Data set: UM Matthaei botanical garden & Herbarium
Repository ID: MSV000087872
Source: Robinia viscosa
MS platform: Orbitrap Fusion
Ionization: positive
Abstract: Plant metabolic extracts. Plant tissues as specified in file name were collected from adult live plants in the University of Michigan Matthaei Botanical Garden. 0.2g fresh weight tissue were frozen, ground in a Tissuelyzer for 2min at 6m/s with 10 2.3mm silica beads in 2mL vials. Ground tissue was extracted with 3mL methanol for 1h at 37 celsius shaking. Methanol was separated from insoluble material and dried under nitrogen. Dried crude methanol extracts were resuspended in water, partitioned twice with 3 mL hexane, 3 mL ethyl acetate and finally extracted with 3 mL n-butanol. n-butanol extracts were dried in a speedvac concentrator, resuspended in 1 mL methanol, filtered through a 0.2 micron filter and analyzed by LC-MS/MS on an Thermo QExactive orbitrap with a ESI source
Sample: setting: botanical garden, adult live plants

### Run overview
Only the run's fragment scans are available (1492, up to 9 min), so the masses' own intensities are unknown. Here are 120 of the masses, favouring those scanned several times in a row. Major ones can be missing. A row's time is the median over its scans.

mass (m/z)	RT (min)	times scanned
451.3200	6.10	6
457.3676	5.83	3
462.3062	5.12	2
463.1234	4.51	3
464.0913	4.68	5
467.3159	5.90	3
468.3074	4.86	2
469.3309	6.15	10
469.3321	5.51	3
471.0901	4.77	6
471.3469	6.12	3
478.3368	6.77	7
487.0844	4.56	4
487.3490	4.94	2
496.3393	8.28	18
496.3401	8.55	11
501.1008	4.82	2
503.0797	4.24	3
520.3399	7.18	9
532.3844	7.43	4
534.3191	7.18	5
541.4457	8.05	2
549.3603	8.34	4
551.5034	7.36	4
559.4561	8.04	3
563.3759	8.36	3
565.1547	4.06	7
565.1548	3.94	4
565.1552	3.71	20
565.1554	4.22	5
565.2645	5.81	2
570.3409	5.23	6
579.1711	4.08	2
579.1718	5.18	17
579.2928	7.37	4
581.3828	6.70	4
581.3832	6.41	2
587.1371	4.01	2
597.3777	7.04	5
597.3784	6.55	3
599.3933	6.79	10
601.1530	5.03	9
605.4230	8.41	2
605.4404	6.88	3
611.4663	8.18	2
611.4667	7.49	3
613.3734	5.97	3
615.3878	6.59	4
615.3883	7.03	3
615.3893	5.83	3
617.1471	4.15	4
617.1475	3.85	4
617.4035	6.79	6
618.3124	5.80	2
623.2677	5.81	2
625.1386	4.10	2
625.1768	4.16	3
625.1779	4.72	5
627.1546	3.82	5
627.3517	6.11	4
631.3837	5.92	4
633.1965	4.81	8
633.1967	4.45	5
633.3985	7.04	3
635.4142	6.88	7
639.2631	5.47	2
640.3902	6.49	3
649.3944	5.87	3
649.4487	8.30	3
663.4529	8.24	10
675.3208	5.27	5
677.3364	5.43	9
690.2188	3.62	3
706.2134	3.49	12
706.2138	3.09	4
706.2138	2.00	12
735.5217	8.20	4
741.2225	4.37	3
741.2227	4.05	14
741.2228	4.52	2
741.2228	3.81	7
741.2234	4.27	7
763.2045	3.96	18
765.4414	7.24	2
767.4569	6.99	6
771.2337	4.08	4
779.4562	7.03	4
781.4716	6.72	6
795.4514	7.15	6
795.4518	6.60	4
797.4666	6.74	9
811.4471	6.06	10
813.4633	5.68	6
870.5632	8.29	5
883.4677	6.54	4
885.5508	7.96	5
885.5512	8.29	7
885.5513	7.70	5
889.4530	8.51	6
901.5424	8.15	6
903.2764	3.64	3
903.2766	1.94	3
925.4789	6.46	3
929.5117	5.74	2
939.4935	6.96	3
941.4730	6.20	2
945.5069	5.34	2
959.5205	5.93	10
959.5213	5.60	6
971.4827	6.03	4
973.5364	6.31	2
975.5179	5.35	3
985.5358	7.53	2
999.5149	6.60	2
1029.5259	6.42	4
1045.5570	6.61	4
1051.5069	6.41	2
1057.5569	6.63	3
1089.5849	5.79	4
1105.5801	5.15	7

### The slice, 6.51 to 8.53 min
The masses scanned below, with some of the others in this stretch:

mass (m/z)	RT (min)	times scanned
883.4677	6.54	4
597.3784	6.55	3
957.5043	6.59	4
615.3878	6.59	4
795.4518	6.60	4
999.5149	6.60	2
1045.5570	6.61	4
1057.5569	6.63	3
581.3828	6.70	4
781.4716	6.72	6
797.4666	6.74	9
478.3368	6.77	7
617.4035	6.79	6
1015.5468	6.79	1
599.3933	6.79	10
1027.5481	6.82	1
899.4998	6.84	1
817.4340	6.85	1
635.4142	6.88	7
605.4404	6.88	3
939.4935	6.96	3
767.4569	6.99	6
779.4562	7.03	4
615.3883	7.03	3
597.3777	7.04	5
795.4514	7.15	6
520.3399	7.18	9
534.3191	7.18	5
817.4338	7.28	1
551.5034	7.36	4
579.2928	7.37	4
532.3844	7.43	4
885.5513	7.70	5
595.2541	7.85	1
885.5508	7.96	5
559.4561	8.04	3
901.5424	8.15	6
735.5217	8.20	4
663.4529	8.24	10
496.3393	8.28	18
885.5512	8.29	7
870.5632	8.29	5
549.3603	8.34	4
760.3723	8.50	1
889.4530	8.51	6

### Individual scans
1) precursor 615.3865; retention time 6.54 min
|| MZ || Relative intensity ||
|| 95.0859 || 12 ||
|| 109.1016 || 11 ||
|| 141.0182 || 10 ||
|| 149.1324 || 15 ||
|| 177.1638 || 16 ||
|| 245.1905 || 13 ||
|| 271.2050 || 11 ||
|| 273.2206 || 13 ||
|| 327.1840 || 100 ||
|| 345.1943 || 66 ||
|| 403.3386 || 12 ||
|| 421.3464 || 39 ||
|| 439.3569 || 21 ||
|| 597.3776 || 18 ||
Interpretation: Losses from the precursor: H2O to 597.3776, C6H8O6 to 439.3569. Low-mass fragments fit 149.1324 C11H17+, 109.1016 C8H13+, 95.0859 C7H11+.

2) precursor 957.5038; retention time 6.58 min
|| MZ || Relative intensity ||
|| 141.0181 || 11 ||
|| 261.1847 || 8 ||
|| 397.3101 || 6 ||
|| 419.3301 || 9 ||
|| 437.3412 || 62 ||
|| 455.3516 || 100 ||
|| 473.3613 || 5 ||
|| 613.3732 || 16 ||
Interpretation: C48H77O19+; most likely C48H76O19 as [M+H]+. No structure assigned.
Fragment ions:
  141.0181: C6H5O4+
  261.1847: C17H25O2+
  397.3101: C27H41O2+
  419.3301: C30H43O+
  437.3412: C30H45O2+
  455.3516: C30H47O3+
  473.3613: C30H49O4+
  613.3732: C36H53O8+

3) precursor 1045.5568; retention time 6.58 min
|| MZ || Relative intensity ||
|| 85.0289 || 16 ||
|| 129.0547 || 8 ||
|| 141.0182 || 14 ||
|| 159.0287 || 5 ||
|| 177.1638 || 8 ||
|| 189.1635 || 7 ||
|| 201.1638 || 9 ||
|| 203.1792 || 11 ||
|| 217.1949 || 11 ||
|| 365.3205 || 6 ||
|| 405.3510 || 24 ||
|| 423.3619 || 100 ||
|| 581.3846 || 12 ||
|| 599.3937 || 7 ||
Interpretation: C52H85O21+; most likely C52H84O21 as [M+H]+. No structure assigned.
Fragment ions:
  85.0289: C4H5O2+
  129.0547: C6H9O3+
  141.0182: C6H5O4+
  159.0287: C6H7O5+
  177.1638: C13H21+
  189.1635: C14H21+
  201.1638: C15H21+
  203.1792: C15H23+
  217.1949: C16H25+
  365.3205: C27H41+
  405.3510: C30H45+
  423.3619: C30H47O+
  581.3846: C36H53O6+
  599.3937: C36H55O7+

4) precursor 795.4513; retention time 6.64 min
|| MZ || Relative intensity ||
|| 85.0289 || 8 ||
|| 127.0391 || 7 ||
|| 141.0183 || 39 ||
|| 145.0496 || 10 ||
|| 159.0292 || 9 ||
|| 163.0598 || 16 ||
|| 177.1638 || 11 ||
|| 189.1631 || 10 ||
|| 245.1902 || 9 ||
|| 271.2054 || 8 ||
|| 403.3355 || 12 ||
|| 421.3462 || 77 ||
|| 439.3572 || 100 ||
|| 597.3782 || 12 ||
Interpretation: C42H67O14+; most likely C42H66O14 as [M+H]+. No structure assigned.
Ranked candidates for C42H66O14 [M+H]+:
  CC1(C)CC(=O)C2(C)CCC3(C)C(=CCC4C5(C)CCC(OC6OC(C(=O)O)C(O)C(O)C6OC6OC(CO)C(O)C(O)C6O)C(C)(CO)C5CCC43C)C2C1 0.11
  other 0.89
Fragment ions:
  85.0289: C4H5O2+
  127.0391: C6H7O3+
  141.0183: C6H5O4+
  145.0496: C6H9O4+
  159.0292: C6H7O5+
  163.0598: C6H11O5+
  177.1638: C13H21+
  189.1631: C14H21+
  245.1902: C17H25O+
  271.2054: C19H27O+
  403.3355: C30H43+
  421.3462: C30H45O+
  439.3572: C30H47O2+
  597.3782: C36H53O7+ loss of C6H14O7

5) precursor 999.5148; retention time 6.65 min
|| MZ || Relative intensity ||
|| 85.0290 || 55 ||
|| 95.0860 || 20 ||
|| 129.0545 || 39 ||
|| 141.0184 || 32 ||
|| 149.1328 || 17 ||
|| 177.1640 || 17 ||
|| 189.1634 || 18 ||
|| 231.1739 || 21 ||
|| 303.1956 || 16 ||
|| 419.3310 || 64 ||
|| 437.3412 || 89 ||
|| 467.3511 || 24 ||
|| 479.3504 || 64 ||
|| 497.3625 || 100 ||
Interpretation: C50H79O20+; most likely C50H78O20 as [M+H]+. No structure assigned. Likely class: Prenol lipids.
Ranked candidates for C50H78O20 [M+H]+:
  CC(=O)OC1CC(C)(C=O)CC2C3=CCC4C5(C)CCC(OC6OC(C(=O)O)C(O)C(O)C6OC6OC(CO)C(O)C(O)C6OC6OC(C)C(O)C(O)C6O)C(C)(CO)C5CCC4(C)C3(C)CCC12C 0.06
  CC(=O)OCC1(C)CC(=O)C2(C)CCC3(C)C(=CCC4C5(C)CCC(OC6OC(C(=O)O)C(O)C(O)C6OC6OC(CO)C(O)C(O)C6OC6OC(C)C(O)C(O)C6O)C(C)(CO)C5CCC43C)C2C1 (in silico) 0.06
  CC(=O)OC1CC(C)(C(=O)O)CC2C3=CCC4C5(C)CCC(OC6OC(C(=O)O)C(O)C(O)C6OC6OC(CO)C(O)C(O)C6OC6OC(C)C(O)C(O)C6O)C(C)(C)C5CCC4(C)C3(C)CCC12C 0.03
  other 0.85
Fragment ions:
  85.0290: C4H5O2+
  95.0860: C7H11+
  129.0545: C6H9O3+
  141.0184: C6H5O4+
  149.1328: C11H17+
  177.1640: C13H21+
  189.1634: C14H21+
  231.1739: C16H23O+
  303.1956: C19H27O3+
  419.3310: C30H43O+
  437.3412: C30H45O2+
  467.3511: C31H47O3+
  479.3504: C32H47O3+
  497.3625: C32H49O4+

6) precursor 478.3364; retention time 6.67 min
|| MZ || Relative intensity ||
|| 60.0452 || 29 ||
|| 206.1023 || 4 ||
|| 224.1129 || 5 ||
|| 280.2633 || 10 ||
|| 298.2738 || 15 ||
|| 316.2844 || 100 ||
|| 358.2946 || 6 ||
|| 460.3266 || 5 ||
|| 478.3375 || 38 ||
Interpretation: A weak lead: HexCer 18:0;O2, C24H47NO8, [M+H]+.
Fragment ions:
  60.0452: C2H6NO+
  206.1023: C8H16NO5+
  224.1129: C8H18NO6+
  280.2633: C18H34NO+ loss of C6H14O7
  298.2738: C18H36NO2+ loss of C6H12O6
  316.2844: C18H38NO3+ loss of C6H10O5
  358.2946: C20H40NO4+ loss of C4H8O4
  460.3266: C24H46NO7+ loss of H2O
  478.3375: precursor

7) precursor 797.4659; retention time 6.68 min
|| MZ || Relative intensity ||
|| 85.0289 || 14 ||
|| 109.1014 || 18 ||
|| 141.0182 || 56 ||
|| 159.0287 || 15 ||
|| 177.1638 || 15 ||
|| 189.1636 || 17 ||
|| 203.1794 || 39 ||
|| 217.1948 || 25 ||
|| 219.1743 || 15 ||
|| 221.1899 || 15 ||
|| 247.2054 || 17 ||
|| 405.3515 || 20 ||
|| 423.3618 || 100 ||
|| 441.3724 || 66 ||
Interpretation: [M+H]+ of C42H68O14; a weak lead is Soyasaponin III, CC1(C)CC(O)C2(C)CCC3(C)C(=CCC4C5(C)CCC(OC6OC(C(=O)O)C(O)C(O)C6OC6OC(CO)C(O)C(O)C6O)C(C)(CO)C5CCC43C)C2C1 or something close to it.
Ranked candidates for C42H68O14 [M+H]+:
  Soyasaponin III, CC1(C)CC(O)C2(C)CCC3(C)C(=CCC4C5(C)CCC(OC6OC(C(=O)O)C(O)C(O)C6OC6OC(CO)C(O)C(O)C6O)C(C)(CO)C5CCC43C)C2C1 0.29
  other 0.71
Fragment ions:
  85.0289: C4H5O2+
  109.1014: C8H13+
  141.0182: C6H5O4+
  159.0287: C6H7O5+
  177.1638: C13H21+
  189.1636: C14H21+
  203.1794: C15H23+
  217.1948: C16H25+
  219.1743: C15H23O+
  221.1899: C15H25O+
  247.2054: C17H27O+
  405.3515: C30H45+
  423.3618: C30H47O+
  441.3724: C30H49O2+

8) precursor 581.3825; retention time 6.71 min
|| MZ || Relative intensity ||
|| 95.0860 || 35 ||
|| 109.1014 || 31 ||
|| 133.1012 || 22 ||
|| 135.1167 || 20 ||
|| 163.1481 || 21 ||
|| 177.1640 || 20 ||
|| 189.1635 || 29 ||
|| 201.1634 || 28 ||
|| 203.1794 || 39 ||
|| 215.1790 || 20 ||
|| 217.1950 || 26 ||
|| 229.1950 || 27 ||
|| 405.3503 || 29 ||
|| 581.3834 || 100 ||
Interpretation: Ion formula probably C36H53O6+.
Fragment ions:
  95.0860: C7H11+
  109.1014: C8H13+
  133.1012: C10H13+
  135.1167: C10H15+
  163.1481: C12H19+
  177.1640: C13H21+
  189.1635: C14H21+
  201.1634: C15H21+
  203.1794: C15H23+
  215.1790: C16H23+
  217.1950: C16H25+
  229.1950: C17H25+
  405.3503: C30H45+ loss of C6H8O6
  581.3834: precursor

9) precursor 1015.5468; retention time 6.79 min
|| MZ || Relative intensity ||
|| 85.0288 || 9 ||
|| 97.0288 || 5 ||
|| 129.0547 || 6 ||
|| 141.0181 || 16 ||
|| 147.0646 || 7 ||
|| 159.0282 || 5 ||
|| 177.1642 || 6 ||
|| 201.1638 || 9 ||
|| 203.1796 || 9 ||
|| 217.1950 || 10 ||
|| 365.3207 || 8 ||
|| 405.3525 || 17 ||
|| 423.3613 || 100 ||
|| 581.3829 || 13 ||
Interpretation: Composition C51H83O20+; not identified further.
Fragment ions:
  85.0288: C4H5O2+
  97.0288: C5H5O2+
  129.0547: C6H9O3+
  141.0181: C6H5O4+
  147.0646: C6H11O4+
  159.0282: C6H7O5+
  177.1642: C13H21+
  201.1638: C15H21+
  203.1796: C15H23+
  217.1950: C16H25+
  365.3207: C27H41+
  405.3525: C30H45+
  423.3613: C30H47O+
  581.3829: C36H53O6+

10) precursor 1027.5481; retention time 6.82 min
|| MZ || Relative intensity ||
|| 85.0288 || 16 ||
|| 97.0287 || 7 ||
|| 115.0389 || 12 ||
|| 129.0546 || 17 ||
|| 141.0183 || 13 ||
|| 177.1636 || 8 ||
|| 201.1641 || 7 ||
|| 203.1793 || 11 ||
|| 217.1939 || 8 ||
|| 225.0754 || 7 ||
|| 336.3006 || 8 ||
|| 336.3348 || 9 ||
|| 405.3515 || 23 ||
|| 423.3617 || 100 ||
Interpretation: Composition C52H83O20+; not identified further.
Fragment ions:
  85.0288: C4H5O2+
  97.0287: C5H5O2+
  115.0389: C5H7O3+
  129.0546: C6H9O3+
  141.0183: C6H5O4+
  177.1636: C13H21+
  201.1641: C15H21+
  203.1793: C15H23+
  225.0754: C11H13O5+
  405.3515: C30H45+
  423.3617: C30H47O+

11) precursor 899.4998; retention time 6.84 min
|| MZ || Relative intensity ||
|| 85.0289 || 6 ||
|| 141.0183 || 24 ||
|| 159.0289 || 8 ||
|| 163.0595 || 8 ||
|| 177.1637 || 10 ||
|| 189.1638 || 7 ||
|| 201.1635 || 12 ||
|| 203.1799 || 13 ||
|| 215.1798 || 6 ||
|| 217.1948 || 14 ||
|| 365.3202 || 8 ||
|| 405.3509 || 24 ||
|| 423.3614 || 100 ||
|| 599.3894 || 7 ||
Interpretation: C46H75O17+; most likely C46H74O17 as [M+H]+. No structure assigned.
Fragment ions:
  85.0289: C4H5O2+
  141.0183: C6H5O4+
  159.0289: C6H7O5+
  163.0595: C6H11O5+
  177.1637: C13H21+
  189.1638: C14H21+
  201.1635: C15H21+
  203.1799: C15H23+
  215.1798: C16H23+
  217.1948: C16H25+
  365.3202: C27H41+
  405.3509: C30H45+
  423.3614: C30H47O+

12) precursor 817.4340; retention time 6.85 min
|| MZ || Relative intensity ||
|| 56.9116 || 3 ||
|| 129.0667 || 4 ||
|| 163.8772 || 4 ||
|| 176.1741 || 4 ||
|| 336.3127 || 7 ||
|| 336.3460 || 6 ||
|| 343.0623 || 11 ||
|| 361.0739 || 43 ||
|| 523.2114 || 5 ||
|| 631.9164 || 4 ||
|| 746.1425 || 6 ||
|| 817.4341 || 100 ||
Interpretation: Composition C42H66NaO14+; not identified further.
Ranked candidates for C42H66O14 [M+Na]+:
  CC1(C)CCC2(C(=O)OC3OC(C(=O)O)C(O)C(O)C3OC3OC(CO)C(O)C(O)C3O)CCC3(C)C(=CCC4C5(C)CCC(O)C(C)(C)C5CCC43C)C2C1 0.20
  CC1(C)CC(=O)C2(C)CCC3(C)C(=CCC4C5(C)CCC(OC6OC(C(=O)O)C(O)C(O)C6OC6OC(CO)C(O)C(O)C6O)C(C)(CO)C5CCC43C)C2C1 0.14
  CC1CCC2(C(=O)O)CCC3(C)C(=CCC4C5(C)CCC(OC6OC(C(=O)O)C(O)C(O)C6OC6OC(CO)C(O)C(O)C6O)C(C)(C)C5CCC43C)C2C1C 0.11
  CC1(C(=O)O)CCC2(C)CCC3(C)C(=CCC4C5(C)CCC(OC6OC(CO)C(O)C(O)C6OC6OC(C(=O)O)C(O)C(O)C6O)C(C)(C)C5CCC43C)C2C1 0.05
  other 0.50
Fragment ions:
  343.0623: C12H16NaO10+
  361.0739: C12H18NaO11+
  817.4341: precursor

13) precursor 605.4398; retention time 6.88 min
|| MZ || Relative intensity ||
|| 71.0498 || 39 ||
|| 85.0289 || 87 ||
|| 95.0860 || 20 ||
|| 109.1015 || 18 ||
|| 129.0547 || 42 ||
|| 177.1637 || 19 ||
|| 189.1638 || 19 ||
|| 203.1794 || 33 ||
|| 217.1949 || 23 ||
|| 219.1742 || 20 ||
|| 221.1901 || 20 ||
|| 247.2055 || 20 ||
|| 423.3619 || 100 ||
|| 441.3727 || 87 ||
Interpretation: C36H61O7+; most likely C36H60O7 as [M+H]+. No structure assigned.
Fragment ions:
  71.0498: C4H7O+
  85.0289: C4H5O2+
  95.0860: C7H11+
  109.1015: C8H13+
  129.0547: C6H9O3+
  177.1637: C13H21+
  189.1638: C14H21+
  203.1794: C15H23+
  217.1949: C16H25+
  219.1742: C15H23O+
  221.1901: C15H25O+
  247.2055: C17H27O+
  423.3619: C30H47O+ loss of C6H14O6
  441.3727: C30H49O2+ loss of C6H12O5

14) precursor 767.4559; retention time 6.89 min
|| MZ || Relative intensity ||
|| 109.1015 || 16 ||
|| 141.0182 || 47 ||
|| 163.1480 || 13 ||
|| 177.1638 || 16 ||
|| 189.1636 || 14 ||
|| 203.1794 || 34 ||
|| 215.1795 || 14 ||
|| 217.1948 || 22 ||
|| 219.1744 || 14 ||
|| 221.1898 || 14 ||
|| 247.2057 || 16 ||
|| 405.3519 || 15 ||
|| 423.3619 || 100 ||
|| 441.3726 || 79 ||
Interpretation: Likely Soyasaponin IV, CC1(C)CC(O)C2(C)CCC3(C)C(=CCC4C5(C)CCC(OC6OC(C(=O)O)C(O)C(O)C6OC6OCC(O)C(O)C6O)C(C)(CO)C5CCC43C)C2C1 or a close isomer (C41H66O13, [M+H]+). Likely class: Prenol lipids.
Ranked candidates for C41H66O13 [M+H]+:
  Soyasaponin IV, CC1(C)CC(O)C2(C)CCC3(C)C(=CCC4C5(C)CCC(OC6OC(C(=O)O)C(O)C(O)C6OC6OCC(O)C(O)C6O)C(C)(CO)C5CCC43C)C2C1 0.14
  other 0.86
Fragment ions:
  109.1015: C8H13+
  141.0182: C6H5O4+
  163.1480: C12H19+
  177.1638: C13H21+
  189.1636: C14H21+
  203.1794: C15H23+
  215.1795: C16H23+
  217.1948: C16H25+
  219.1744: C15H23O+
  221.1898: C15H25O+
  247.2057: C17H27O+
  405.3519: C30H45+
  423.3619: C30H47O+
  441.3726: C30H49O2+

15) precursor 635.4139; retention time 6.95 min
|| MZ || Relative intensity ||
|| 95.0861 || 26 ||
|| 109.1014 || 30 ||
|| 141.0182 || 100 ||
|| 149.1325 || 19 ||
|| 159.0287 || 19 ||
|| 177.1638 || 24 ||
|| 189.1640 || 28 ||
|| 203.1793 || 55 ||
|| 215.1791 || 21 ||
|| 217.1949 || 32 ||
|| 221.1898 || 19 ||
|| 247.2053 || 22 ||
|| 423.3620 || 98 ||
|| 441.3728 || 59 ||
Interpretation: C36H59O9+; most likely C36H58O9 as [M+H]+. No structure assigned.
Ranked candidates for C36H58O9 [M+H]+:
  soyasapogenol B 3-O-beta-glucuronide, CC1(C)CC(O)C2(C)CCC3(C)C(=CCC4C5(C)CCC(OC6OC(C(=O)O)C(O)C(O)C6O)C(C)(CO)C5CCC43C)C2C1 0.17
  other 0.83
Fragment ions:
  95.0861: C7H11+
  109.1014: C8H13+
  141.0182: C6H5O4+
  149.1325: C11H17+
  159.0287: C6H7O5+
  177.1638: C13H21+
  189.1640: C14H21+
  203.1793: C15H23+
  215.1791: C16H23+
  217.1949: C16H25+
  221.1898: C15H25O+
  247.2053: C17H27O+
  423.3620: C30H47O+
  441.3728: C30H49O2+ loss of C6H10O7

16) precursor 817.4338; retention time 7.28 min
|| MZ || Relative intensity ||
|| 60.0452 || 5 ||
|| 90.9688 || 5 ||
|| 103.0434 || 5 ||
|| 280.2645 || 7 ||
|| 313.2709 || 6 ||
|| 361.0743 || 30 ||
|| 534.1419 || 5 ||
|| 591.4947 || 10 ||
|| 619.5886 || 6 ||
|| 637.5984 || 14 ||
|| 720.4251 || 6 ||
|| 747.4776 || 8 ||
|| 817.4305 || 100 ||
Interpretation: Ion formula probably C42H66NaO14+.

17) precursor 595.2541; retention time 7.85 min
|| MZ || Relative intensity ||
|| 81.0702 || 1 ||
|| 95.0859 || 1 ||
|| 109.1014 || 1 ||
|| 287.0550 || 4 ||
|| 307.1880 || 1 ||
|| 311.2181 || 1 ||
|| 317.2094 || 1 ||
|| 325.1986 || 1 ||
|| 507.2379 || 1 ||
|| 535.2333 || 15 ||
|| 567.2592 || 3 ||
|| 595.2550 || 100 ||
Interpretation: Losses from the precursor: CO to 567.2592, C2H4O2 to 535.2333. Low-mass fragments fit 95.0859 C7H11+, 81.0702 C6H9+.

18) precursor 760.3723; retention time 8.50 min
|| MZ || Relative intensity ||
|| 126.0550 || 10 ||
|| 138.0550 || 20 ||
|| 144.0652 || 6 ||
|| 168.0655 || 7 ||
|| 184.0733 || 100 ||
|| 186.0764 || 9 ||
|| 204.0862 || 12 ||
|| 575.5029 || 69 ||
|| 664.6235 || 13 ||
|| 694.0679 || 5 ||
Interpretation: Low-mass fragments fit 144.0652 C6H10NO3+, 126.0550 C6H8NO2+.

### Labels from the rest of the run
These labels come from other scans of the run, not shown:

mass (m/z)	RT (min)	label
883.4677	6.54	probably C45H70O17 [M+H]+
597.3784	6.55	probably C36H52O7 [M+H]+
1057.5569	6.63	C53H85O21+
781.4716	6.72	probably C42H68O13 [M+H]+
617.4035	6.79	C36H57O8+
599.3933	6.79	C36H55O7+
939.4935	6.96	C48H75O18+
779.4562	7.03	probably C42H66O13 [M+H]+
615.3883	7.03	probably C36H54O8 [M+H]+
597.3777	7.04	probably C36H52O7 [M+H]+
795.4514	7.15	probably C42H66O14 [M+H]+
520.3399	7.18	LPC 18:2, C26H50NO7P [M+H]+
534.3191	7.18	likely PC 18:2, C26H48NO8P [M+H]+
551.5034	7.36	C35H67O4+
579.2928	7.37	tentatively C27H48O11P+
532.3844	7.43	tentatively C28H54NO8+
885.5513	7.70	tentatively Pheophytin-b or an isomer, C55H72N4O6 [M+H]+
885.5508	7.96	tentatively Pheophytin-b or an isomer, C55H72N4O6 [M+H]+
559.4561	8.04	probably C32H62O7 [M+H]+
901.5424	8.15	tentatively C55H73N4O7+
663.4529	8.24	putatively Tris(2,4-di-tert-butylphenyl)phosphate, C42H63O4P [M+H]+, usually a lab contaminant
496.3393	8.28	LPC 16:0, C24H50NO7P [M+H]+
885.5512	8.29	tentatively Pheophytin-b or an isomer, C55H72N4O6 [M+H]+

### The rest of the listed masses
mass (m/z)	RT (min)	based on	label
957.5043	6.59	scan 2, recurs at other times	probably C48H76O19 [M+H]+ (perhaps background, or a peak's tail)
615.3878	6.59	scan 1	unassigned
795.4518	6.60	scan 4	probably C42H66O14 [M+H]+
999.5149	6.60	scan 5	probably C50H78O20 [M+H]+
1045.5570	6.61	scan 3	probably C52H84O21 [M+H]+
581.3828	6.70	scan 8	tentatively C36H53O6+
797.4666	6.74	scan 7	tentatively Soyasaponin III or an isomer, C42H68O14 [M+H]+
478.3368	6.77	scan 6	tentatively HexCer 18:0;O2, C24H47NO8 [M+H]+
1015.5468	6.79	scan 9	C51H83O20+
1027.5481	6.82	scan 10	C52H83O20+
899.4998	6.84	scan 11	probably C46H74O17 [M+H]+
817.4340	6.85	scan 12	C42H66NaO14+
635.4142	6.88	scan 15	probably C36H58O9 [M+H]+
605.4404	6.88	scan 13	probably C36H60O7 [M+H]+
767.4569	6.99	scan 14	likely Soyasaponin IV or an isomer, C41H66O13 [M+H]+
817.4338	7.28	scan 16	tentatively C42H66NaO14+
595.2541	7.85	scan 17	unassigned
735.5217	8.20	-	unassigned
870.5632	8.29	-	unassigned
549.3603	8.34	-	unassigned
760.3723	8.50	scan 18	unassigned
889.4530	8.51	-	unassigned